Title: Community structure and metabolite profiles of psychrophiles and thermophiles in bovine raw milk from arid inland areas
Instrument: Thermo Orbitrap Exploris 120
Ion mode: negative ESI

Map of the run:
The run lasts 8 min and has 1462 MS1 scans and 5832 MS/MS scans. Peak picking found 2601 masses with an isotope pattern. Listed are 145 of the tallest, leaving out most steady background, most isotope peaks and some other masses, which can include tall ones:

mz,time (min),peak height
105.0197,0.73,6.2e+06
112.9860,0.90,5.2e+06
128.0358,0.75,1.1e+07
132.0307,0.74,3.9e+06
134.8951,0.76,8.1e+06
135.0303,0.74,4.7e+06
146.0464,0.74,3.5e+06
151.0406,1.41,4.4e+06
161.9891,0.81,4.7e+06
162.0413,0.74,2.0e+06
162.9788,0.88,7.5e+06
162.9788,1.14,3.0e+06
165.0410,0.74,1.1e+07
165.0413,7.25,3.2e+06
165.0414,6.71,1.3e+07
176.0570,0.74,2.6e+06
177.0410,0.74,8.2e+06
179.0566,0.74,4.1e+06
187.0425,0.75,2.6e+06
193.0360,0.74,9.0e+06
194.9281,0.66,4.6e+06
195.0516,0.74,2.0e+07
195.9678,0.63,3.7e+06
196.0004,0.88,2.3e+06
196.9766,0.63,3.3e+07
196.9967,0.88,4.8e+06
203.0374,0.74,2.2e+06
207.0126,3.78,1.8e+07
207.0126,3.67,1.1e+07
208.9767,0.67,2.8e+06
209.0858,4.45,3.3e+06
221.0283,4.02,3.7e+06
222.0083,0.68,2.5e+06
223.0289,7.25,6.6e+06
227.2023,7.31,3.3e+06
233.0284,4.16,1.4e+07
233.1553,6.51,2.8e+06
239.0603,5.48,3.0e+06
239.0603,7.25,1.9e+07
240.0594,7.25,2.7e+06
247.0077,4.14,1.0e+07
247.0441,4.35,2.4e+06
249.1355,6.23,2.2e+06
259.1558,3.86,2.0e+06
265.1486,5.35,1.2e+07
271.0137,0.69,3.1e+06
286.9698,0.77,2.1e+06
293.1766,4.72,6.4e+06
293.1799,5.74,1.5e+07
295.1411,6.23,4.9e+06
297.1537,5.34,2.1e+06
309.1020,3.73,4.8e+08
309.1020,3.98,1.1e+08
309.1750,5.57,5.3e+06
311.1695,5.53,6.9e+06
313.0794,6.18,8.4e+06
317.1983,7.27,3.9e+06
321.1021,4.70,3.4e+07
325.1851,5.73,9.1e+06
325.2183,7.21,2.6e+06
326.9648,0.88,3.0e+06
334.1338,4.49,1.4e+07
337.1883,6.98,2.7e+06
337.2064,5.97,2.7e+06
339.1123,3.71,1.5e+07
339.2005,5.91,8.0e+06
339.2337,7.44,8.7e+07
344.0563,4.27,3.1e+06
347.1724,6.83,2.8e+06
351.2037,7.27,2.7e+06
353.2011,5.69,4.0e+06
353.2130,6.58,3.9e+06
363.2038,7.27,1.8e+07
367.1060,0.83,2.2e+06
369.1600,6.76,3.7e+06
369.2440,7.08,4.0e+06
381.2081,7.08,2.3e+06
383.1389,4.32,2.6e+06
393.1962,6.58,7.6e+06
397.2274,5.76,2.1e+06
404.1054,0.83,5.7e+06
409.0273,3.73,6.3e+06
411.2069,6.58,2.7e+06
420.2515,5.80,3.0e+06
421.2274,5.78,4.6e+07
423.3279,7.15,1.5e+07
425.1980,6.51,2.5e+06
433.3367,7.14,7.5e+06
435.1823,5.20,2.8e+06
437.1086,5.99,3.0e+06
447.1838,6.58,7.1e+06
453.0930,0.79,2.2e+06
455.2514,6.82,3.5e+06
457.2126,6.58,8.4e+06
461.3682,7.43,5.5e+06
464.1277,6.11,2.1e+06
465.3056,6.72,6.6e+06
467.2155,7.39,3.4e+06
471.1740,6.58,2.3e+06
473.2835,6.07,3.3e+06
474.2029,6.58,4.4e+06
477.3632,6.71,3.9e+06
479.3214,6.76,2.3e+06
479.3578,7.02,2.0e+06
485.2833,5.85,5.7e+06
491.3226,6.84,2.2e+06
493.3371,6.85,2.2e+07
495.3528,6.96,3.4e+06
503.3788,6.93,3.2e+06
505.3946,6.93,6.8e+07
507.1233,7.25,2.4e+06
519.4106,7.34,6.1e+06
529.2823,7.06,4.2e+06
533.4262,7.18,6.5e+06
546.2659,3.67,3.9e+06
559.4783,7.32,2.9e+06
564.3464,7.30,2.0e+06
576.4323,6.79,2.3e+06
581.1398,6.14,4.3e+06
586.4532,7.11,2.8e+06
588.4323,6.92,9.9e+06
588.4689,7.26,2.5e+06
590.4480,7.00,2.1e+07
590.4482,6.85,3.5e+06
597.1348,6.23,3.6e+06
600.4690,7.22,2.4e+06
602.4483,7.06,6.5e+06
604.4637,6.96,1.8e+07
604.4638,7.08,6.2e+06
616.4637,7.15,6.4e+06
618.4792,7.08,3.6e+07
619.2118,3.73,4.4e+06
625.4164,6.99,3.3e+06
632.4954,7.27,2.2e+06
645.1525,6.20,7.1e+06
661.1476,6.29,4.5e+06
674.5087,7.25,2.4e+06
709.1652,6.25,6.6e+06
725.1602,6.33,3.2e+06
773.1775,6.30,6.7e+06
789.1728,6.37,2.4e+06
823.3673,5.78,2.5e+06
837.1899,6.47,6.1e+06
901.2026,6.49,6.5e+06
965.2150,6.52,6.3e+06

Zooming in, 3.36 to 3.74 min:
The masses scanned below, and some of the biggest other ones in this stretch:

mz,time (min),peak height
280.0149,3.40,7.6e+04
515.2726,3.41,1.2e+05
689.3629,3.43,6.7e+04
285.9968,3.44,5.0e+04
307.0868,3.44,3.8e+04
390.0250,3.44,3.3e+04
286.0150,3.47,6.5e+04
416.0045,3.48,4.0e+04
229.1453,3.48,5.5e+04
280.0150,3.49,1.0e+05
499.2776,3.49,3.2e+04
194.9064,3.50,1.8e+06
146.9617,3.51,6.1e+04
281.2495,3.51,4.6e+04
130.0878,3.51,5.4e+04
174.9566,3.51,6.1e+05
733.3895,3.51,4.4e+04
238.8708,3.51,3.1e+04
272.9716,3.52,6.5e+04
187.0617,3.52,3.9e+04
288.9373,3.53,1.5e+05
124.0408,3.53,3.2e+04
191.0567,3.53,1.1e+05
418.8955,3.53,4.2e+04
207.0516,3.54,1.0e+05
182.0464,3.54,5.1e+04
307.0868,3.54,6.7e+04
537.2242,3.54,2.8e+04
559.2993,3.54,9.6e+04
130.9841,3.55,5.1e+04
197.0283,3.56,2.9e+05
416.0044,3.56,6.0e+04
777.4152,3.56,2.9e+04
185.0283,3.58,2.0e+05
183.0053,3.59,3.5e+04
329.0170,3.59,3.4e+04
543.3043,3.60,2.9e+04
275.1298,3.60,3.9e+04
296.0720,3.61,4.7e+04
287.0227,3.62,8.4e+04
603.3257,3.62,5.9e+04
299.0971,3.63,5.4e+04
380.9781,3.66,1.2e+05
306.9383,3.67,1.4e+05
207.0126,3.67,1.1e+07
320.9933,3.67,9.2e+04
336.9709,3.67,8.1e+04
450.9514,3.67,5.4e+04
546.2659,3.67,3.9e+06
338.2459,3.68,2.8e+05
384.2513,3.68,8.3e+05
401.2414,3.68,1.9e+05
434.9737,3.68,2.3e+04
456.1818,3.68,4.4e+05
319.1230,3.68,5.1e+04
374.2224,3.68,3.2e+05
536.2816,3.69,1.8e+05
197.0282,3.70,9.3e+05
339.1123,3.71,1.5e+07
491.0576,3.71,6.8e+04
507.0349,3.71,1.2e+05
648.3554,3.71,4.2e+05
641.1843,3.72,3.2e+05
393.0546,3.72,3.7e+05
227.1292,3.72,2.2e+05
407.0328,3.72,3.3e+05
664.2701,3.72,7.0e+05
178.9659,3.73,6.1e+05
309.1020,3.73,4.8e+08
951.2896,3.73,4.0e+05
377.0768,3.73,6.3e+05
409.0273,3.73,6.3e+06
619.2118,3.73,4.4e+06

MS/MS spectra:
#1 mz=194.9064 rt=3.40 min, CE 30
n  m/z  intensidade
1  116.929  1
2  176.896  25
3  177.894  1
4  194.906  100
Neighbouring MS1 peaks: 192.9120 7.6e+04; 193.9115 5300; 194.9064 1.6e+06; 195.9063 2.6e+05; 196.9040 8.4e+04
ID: Likely inorganic or metal-containing ion. Estimated probability 0.80.

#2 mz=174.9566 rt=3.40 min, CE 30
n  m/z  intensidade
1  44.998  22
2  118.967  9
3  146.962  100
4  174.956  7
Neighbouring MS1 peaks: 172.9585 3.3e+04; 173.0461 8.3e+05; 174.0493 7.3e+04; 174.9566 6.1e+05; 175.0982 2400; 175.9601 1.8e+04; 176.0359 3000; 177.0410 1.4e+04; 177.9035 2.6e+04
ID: Likely inorganic or metal-containing ion. Estimated probability 0.80.

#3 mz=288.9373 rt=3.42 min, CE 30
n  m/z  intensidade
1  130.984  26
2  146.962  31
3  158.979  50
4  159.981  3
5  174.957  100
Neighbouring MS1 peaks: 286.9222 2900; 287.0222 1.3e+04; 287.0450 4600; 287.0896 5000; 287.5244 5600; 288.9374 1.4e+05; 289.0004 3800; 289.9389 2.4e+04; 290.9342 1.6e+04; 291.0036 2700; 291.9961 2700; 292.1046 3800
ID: Likely inorganic or metal-containing ion. Estimated probability 0.80.

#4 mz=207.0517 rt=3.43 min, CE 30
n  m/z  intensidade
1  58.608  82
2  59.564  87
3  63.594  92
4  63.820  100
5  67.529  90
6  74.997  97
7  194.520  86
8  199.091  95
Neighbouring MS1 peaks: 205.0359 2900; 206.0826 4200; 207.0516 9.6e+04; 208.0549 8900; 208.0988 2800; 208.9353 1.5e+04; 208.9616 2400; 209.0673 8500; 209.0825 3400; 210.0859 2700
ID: The ion is C7H11O7-. This scan alone may not settle the call. Some main peaks are unassigned, so the spectrum may be mixed.

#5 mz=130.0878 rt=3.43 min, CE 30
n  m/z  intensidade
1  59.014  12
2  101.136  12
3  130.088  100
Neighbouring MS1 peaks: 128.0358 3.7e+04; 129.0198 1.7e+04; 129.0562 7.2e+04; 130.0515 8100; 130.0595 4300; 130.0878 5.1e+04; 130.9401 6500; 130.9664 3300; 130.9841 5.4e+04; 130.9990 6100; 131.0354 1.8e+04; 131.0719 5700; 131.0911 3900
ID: The ion is C6H12NO2-. This scan alone may not settle the call. Estimated probability 0.93.
Annotated peaks:
- 59.014 C2H3O2- loss of C4H9N
- 130.088 C6H12NO2- precursor
Chance of each structure for C6H13NO2 [M-H]-:
- Leucine, CC(C)CC(N)C(=O)O 0.30
- Isoleucine, CCC(C)C(N)C(=O)O 0.04
- not listed 0.66

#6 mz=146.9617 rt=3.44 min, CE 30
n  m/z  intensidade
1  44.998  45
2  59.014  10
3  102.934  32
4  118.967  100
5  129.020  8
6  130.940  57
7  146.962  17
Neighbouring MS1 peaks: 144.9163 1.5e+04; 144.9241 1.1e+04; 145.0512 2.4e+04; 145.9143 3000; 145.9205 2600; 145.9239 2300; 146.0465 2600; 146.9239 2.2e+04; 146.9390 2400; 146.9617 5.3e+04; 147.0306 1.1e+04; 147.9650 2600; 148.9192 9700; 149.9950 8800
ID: Likely inorganic or metal-containing ion. This scan alone may not settle the call. Estimated probability 0.78.

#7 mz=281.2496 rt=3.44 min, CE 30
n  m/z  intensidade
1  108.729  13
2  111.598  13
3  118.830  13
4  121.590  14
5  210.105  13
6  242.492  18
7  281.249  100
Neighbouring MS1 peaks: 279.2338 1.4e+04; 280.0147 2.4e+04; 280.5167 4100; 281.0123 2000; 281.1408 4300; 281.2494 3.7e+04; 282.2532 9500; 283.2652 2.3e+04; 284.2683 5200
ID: The ion is C18H33O2-. This scan alone may not settle the call.

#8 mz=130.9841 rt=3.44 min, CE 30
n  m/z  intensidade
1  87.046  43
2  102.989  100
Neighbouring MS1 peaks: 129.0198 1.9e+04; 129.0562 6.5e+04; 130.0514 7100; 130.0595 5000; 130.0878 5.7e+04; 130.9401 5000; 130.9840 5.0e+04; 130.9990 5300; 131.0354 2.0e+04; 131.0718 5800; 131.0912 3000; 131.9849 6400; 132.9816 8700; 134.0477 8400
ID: Likely magnesium adduct ion: MgC2H3O5-. This scan alone may not settle the call. Estimated probability 0.78.

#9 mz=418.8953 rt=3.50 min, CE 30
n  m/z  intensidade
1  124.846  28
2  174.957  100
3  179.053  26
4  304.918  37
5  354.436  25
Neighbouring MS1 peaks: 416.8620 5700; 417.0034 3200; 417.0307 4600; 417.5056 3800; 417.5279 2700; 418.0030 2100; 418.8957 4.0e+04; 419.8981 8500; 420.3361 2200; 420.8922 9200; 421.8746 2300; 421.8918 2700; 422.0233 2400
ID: Likely inorganic or metal-containing ion. Estimated probability 0.65.

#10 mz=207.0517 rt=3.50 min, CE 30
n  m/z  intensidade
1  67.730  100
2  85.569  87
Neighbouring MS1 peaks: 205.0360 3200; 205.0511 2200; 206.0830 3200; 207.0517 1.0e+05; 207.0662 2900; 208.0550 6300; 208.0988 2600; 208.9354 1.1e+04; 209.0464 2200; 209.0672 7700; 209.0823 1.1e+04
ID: The ion is C7H11O7-. This scan alone may not settle the call. Some main peaks are unassigned, so the spectrum may be mixed.

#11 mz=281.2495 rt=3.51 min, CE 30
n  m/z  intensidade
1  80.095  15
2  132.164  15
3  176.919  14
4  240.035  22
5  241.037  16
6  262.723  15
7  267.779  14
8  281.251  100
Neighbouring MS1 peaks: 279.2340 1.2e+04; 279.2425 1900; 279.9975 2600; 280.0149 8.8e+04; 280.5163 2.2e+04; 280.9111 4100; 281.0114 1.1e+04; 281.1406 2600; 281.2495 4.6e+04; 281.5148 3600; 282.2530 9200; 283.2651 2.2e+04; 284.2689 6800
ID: Ion formula probably C18H33O2-. Some main peaks are unassigned, so the spectrum may be mixed.

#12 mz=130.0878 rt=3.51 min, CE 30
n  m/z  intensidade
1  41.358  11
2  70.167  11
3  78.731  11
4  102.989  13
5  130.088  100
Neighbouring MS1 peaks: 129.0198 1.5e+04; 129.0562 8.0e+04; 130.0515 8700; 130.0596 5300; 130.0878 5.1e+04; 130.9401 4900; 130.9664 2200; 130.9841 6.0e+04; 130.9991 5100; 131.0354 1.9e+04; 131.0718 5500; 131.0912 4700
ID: The ion is C6H12NO2-. This scan alone may not settle the call.

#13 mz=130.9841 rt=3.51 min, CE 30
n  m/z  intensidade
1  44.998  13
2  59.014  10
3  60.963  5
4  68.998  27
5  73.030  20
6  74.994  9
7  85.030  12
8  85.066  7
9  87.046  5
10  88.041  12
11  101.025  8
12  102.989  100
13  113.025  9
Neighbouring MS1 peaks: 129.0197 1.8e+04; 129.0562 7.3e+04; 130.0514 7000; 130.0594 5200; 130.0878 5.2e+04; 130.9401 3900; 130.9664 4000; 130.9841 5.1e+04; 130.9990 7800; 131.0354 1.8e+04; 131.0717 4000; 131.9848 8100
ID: Likely magnesium adduct ion: MgC2H3O5-. This scan alone may not settle the call. Estimated probability 0.78.

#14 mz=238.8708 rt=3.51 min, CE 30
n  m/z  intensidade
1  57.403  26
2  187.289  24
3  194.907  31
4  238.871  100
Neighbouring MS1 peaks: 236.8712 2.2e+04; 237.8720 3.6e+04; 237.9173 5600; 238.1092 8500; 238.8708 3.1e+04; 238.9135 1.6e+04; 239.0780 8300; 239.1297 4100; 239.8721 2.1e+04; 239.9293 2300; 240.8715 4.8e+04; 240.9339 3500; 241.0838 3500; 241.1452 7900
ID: Likely inorganic or metal-containing ion. This scan alone may not settle the call. Estimated probability 0.78. The spectrum may be mixed.

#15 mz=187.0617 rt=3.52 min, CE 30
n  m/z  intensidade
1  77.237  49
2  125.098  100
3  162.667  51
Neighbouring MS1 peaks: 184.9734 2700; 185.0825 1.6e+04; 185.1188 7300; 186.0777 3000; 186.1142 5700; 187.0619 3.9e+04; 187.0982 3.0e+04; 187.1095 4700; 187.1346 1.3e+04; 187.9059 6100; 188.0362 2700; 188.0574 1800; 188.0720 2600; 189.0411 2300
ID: The ion is C8H11O5-. This scan alone may not settle the call. Some main peaks are unassigned, so the spectrum may be mixed. The spectrum may be mixed.

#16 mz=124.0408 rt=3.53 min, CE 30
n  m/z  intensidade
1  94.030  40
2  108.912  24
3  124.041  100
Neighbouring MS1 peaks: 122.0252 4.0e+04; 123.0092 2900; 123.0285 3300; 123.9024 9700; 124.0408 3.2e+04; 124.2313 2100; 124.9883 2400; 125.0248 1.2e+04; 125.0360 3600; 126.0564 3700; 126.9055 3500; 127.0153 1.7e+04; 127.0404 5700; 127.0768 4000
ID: Ion C6H6NO2-, likely [M-H]- of C6H7NO2; structure open. This scan alone may not settle the call. Estimated probability 0.92.
Annotated peaks:
- 94.030 C5H4NO- loss of CH2O
- 124.041 C6H6NO2- precursor
Chance of each structure for C6H7NO2 [M-H]-:
- 5-(hydroxymethyl)-1H-pyrrole-2-carbaldehyde, O=Cc1ccc(CO)[nH]1 0.30
- 4-(hydroxymethyl)-1H-pyrrole-2-carbaldehyde, O=Cc1cc(CO)c[nH]1 0.10
- 3-(hydroxymethyl)-1H-pyrrole-2-carbaldehyde, O=Cc1[nH]ccc1CO 0.03
- not listed 0.57

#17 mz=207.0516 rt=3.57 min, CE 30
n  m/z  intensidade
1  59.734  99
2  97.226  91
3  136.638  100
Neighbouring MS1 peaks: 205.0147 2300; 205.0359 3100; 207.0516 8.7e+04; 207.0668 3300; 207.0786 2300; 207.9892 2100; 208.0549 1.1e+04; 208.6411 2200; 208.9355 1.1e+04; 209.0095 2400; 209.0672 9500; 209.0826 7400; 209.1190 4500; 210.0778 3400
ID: The ion is C7H11O7-. This scan alone may not settle the call. Some main peaks are unassigned, so the spectrum may be mixed.

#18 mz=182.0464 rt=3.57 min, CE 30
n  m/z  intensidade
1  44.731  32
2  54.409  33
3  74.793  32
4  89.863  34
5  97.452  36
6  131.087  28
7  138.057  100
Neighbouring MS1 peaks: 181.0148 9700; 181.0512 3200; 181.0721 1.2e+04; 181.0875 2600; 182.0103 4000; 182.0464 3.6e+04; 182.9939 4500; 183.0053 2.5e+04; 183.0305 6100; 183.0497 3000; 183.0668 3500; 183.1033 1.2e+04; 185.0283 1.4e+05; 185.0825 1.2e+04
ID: The ion is C8H8NO4-. Some main peaks are unassigned, so the spectrum may be mixed.

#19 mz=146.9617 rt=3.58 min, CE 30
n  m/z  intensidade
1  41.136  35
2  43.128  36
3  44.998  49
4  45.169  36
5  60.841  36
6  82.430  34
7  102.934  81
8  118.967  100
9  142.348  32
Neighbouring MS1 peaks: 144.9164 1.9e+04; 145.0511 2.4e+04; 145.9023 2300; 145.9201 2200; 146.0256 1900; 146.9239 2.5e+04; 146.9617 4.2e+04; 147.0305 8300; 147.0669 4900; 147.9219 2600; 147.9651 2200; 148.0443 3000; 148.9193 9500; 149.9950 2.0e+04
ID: Likely inorganic or metal-containing ion. This scan alone may not settle the call. Estimated probability 0.78.

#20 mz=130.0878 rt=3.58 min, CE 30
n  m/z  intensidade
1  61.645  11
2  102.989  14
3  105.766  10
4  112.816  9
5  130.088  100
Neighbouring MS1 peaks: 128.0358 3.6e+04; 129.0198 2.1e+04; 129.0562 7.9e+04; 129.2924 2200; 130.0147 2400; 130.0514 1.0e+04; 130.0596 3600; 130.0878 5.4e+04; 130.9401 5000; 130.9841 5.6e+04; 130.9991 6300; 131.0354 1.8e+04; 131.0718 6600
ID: The ion is C6H12NO2-. This scan alone may not settle the call.

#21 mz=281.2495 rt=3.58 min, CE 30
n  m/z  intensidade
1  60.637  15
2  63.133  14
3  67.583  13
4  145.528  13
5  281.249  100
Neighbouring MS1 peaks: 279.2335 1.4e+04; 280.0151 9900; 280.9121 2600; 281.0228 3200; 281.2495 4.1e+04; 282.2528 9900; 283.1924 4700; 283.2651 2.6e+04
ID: The ion is C18H33O2-. This scan alone may not settle the call.

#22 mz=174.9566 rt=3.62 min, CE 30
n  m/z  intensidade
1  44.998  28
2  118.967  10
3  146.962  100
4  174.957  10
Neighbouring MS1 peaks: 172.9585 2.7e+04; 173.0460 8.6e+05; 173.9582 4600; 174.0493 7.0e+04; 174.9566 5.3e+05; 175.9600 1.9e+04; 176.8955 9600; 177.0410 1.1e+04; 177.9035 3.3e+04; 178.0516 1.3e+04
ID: Likely inorganic or metal-containing ion. Estimated probability 0.80.

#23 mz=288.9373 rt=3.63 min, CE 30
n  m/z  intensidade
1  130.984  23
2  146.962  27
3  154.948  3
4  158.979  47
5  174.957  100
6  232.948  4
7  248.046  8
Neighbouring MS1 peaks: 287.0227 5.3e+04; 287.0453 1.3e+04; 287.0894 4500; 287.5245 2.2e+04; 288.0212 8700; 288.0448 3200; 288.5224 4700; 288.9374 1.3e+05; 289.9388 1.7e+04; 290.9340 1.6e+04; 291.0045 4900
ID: Likely inorganic or metal-containing ion. Estimated probability 0.80.

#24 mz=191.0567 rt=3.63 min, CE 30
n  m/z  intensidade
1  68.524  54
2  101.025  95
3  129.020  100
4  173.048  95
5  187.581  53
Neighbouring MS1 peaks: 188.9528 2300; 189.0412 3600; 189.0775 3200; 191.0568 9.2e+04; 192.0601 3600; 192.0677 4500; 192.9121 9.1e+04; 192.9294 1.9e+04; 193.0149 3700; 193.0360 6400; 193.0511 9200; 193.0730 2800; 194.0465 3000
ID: The ion is C7H11O6-.

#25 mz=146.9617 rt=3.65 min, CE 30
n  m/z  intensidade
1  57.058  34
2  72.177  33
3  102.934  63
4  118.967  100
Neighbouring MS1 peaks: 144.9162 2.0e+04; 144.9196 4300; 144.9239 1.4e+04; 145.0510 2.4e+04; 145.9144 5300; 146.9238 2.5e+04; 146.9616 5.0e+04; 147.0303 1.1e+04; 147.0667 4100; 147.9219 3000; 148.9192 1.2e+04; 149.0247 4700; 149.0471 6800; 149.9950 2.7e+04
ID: Likely inorganic or metal-containing ion. This scan alone may not settle the call. Estimated probability 0.78.

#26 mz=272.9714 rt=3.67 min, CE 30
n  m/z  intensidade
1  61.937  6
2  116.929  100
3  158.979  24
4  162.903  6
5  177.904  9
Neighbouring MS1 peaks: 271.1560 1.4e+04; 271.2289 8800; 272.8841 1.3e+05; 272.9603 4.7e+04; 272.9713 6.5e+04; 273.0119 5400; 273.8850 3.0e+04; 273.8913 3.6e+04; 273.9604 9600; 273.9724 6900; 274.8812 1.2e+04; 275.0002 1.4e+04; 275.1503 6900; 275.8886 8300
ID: Likely inorganic or metal-containing ion. Estimated probability 0.80. The spectrum may be mixed.

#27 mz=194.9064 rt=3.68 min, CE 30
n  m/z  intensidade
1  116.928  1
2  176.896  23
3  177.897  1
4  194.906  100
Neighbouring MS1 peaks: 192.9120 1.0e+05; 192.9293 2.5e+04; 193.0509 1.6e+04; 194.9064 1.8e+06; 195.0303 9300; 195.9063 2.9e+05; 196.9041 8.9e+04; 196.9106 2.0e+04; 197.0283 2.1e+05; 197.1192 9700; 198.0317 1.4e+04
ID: Likely inorganic or metal-containing ion. Estimated probability 0.80.

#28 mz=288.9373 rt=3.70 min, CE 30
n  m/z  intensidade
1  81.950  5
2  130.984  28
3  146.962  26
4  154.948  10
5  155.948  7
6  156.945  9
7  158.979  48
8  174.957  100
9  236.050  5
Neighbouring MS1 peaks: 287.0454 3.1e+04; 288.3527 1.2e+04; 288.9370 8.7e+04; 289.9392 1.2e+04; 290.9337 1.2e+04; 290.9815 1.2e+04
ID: Likely inorganic or metal-containing ion. Estimated probability 0.80.

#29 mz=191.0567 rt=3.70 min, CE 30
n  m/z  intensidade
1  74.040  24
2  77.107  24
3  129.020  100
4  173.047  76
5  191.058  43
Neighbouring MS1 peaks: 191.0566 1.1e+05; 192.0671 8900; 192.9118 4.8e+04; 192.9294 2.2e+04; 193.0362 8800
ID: The ion is C7H11O6-. Estimated probability 1.00.
Annotated peaks:
- 129.020 C5H5O4- loss of C2H6O2
- 173.047 C7H9O5- loss of H2O
- 191.058 C7H11O6- precursor

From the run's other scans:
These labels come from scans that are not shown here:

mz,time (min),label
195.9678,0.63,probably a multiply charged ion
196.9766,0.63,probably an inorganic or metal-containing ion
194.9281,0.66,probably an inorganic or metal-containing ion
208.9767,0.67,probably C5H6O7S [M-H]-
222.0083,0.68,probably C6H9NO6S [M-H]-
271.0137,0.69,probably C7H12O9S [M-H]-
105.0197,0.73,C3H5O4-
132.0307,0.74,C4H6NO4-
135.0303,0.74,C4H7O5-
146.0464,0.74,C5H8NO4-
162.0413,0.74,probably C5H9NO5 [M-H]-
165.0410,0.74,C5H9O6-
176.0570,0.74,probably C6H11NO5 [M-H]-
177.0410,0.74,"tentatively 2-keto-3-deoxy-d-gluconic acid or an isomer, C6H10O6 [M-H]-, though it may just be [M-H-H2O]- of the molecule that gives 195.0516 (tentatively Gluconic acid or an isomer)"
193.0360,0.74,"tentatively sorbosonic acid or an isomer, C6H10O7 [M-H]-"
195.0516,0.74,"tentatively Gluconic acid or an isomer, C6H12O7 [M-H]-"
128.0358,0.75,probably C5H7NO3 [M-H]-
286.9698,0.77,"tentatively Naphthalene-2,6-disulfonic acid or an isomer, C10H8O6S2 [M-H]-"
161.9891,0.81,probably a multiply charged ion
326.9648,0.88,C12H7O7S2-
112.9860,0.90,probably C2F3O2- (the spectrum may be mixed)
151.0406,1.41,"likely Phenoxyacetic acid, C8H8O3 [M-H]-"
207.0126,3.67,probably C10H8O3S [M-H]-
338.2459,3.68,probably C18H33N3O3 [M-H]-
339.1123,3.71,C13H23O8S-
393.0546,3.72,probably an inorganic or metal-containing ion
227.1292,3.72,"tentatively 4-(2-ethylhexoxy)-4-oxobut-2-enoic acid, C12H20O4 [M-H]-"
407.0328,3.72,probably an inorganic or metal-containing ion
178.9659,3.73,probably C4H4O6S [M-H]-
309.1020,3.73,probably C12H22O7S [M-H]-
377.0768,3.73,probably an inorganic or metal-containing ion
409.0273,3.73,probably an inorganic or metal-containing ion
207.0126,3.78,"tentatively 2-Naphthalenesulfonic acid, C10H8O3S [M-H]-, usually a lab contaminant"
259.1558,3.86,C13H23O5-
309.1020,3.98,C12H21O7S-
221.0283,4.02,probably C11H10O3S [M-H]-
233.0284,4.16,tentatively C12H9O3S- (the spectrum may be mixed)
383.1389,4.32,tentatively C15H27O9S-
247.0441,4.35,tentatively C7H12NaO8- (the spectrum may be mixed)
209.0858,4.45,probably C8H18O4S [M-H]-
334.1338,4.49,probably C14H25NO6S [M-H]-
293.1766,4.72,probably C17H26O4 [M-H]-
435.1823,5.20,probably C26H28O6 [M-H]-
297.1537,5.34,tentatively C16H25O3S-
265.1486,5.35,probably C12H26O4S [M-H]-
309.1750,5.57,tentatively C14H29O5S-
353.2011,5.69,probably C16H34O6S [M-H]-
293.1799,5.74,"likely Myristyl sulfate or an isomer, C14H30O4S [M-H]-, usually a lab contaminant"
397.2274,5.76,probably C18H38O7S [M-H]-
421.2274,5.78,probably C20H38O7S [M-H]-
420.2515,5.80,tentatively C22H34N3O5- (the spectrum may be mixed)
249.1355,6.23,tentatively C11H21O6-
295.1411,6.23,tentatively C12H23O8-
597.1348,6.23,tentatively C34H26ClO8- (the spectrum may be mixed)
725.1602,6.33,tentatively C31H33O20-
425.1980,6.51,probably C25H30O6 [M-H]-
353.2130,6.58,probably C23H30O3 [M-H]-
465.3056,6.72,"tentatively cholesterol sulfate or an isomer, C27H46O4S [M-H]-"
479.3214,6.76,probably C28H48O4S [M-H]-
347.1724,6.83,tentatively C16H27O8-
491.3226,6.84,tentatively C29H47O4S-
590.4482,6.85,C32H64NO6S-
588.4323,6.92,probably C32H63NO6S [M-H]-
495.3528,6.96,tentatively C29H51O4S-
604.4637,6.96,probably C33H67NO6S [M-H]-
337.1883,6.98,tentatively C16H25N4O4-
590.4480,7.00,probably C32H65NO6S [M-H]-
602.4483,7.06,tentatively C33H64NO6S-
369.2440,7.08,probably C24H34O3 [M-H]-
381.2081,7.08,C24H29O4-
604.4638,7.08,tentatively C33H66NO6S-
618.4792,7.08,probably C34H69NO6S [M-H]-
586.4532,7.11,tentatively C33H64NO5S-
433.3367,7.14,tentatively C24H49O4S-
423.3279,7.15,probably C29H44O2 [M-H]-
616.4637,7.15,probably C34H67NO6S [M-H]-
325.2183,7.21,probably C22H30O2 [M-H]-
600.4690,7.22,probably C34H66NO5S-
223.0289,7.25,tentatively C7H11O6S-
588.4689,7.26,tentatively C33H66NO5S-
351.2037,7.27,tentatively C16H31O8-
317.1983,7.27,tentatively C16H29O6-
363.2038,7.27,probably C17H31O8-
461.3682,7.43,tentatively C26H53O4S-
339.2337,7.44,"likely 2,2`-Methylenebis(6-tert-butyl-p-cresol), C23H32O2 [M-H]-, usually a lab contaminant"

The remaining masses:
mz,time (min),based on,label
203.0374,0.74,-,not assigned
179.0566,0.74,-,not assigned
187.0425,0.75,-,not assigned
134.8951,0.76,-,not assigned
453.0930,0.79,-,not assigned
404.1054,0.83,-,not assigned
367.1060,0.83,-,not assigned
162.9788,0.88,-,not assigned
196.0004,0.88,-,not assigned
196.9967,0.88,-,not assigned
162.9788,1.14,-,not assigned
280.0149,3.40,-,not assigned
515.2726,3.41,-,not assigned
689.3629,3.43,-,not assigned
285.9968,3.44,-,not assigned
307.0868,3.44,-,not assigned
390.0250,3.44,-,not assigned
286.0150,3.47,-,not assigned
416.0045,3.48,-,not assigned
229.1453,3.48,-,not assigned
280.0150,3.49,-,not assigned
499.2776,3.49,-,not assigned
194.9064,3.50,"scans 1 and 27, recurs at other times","probably an inorganic or metal-containing ion (perhaps background, or a peak's tail)"
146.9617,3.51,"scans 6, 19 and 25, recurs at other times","probably an inorganic or metal-containing ion (perhaps background, or a peak's tail)"
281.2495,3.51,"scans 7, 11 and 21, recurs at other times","probably C18H33O2- (perhaps background, or a peak's tail)"
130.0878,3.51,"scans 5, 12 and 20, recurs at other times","probably C6H12NO2- (perhaps background, or a peak's tail)"
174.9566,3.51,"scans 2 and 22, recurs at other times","probably an inorganic or metal-containing ion (perhaps background, or a peak's tail)"
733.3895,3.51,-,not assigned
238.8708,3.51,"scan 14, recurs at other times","probably an inorganic or metal-containing ion (perhaps background, or a peak's tail)"
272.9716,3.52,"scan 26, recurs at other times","probably an inorganic or metal-containing ion (perhaps background, or a peak's tail)"
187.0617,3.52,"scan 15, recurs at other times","probably C8H11O5- (the spectrum may be mixed) (perhaps background, or a peak's tail)"
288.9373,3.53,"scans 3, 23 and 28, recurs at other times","probably an inorganic or metal-containing ion (perhaps background, or a peak's tail)"
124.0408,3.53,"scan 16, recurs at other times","probably C6H7NO2 [M-H]- (perhaps background, or a peak's tail)"
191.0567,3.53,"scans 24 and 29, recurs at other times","probably C7H11O6- (perhaps background, or a peak's tail)"
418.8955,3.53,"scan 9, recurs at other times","probably an inorganic or metal-containing ion (perhaps background, or a peak's tail)"
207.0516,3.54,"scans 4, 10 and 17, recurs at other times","probably C7H11O7- (the spectrum may be mixed) (perhaps background, or a peak's tail)"
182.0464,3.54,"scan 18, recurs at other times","probably C8H8NO4- (the spectrum may be mixed) (perhaps background, or a peak's tail)"
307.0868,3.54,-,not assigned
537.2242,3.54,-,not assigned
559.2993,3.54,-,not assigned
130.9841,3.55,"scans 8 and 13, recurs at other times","probably a magnesium adduct ion (perhaps background, or a peak's tail)"
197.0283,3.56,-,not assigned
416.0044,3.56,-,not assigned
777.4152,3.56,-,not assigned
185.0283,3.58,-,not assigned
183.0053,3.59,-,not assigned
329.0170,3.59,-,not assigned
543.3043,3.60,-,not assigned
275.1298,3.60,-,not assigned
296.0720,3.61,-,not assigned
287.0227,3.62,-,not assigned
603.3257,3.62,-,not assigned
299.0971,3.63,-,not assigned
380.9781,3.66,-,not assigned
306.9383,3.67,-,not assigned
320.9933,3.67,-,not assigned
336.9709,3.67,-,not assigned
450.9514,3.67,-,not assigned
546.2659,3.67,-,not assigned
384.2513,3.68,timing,probably [M+HCOO]- of the molecule that gives 338.2459 (C18H33N3O3)
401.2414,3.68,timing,probably [M+NO3]- of the molecule that gives 338.2459 (C18H33N3O3)
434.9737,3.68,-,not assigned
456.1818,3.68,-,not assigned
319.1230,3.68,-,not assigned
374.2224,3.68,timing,probably [M+Cl]- of the molecule that gives 338.2459 (C18H33N3O3)
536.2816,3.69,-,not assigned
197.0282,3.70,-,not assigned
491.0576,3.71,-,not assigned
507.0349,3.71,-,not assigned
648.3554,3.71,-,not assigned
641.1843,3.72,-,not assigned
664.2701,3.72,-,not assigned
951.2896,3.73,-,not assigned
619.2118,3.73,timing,probably [2M-H]- of the molecule that gives 309.1020 (C12H22O7S)
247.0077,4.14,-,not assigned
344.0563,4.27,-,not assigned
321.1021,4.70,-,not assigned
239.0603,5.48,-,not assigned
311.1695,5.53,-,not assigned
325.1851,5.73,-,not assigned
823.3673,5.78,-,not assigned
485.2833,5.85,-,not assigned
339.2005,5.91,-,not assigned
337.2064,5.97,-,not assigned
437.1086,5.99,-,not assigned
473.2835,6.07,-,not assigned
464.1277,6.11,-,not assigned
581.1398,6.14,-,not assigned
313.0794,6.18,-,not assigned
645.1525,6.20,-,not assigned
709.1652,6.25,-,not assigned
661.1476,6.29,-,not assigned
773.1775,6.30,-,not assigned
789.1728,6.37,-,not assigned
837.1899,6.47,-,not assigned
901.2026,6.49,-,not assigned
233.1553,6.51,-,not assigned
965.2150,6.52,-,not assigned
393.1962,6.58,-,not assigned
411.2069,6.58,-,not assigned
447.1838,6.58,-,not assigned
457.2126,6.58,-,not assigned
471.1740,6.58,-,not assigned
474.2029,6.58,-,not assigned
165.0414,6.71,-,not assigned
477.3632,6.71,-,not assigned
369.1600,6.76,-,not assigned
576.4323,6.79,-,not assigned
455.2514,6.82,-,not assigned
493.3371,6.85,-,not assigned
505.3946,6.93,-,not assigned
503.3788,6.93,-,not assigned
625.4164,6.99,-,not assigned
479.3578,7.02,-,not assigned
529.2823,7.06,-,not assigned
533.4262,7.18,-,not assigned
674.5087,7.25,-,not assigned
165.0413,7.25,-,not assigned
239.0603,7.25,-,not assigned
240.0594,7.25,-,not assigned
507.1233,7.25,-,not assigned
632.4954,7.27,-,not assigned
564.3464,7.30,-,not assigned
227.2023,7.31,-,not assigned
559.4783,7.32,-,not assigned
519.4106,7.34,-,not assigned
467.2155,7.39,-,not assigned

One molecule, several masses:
- At 3.68 min, 4 masses probably come from one molecule, C18H33N3O3: 338.2459 [M-H]-, 384.2513 [M+HCOO]-, 374.2224 [M+Cl]- and 401.2414 [M+NO3]-.
- At 3.73 min, 2 masses probably come from one molecule, C12H22O7S: 309.1020 [M-H]- and 619.2118 [2M-H]-.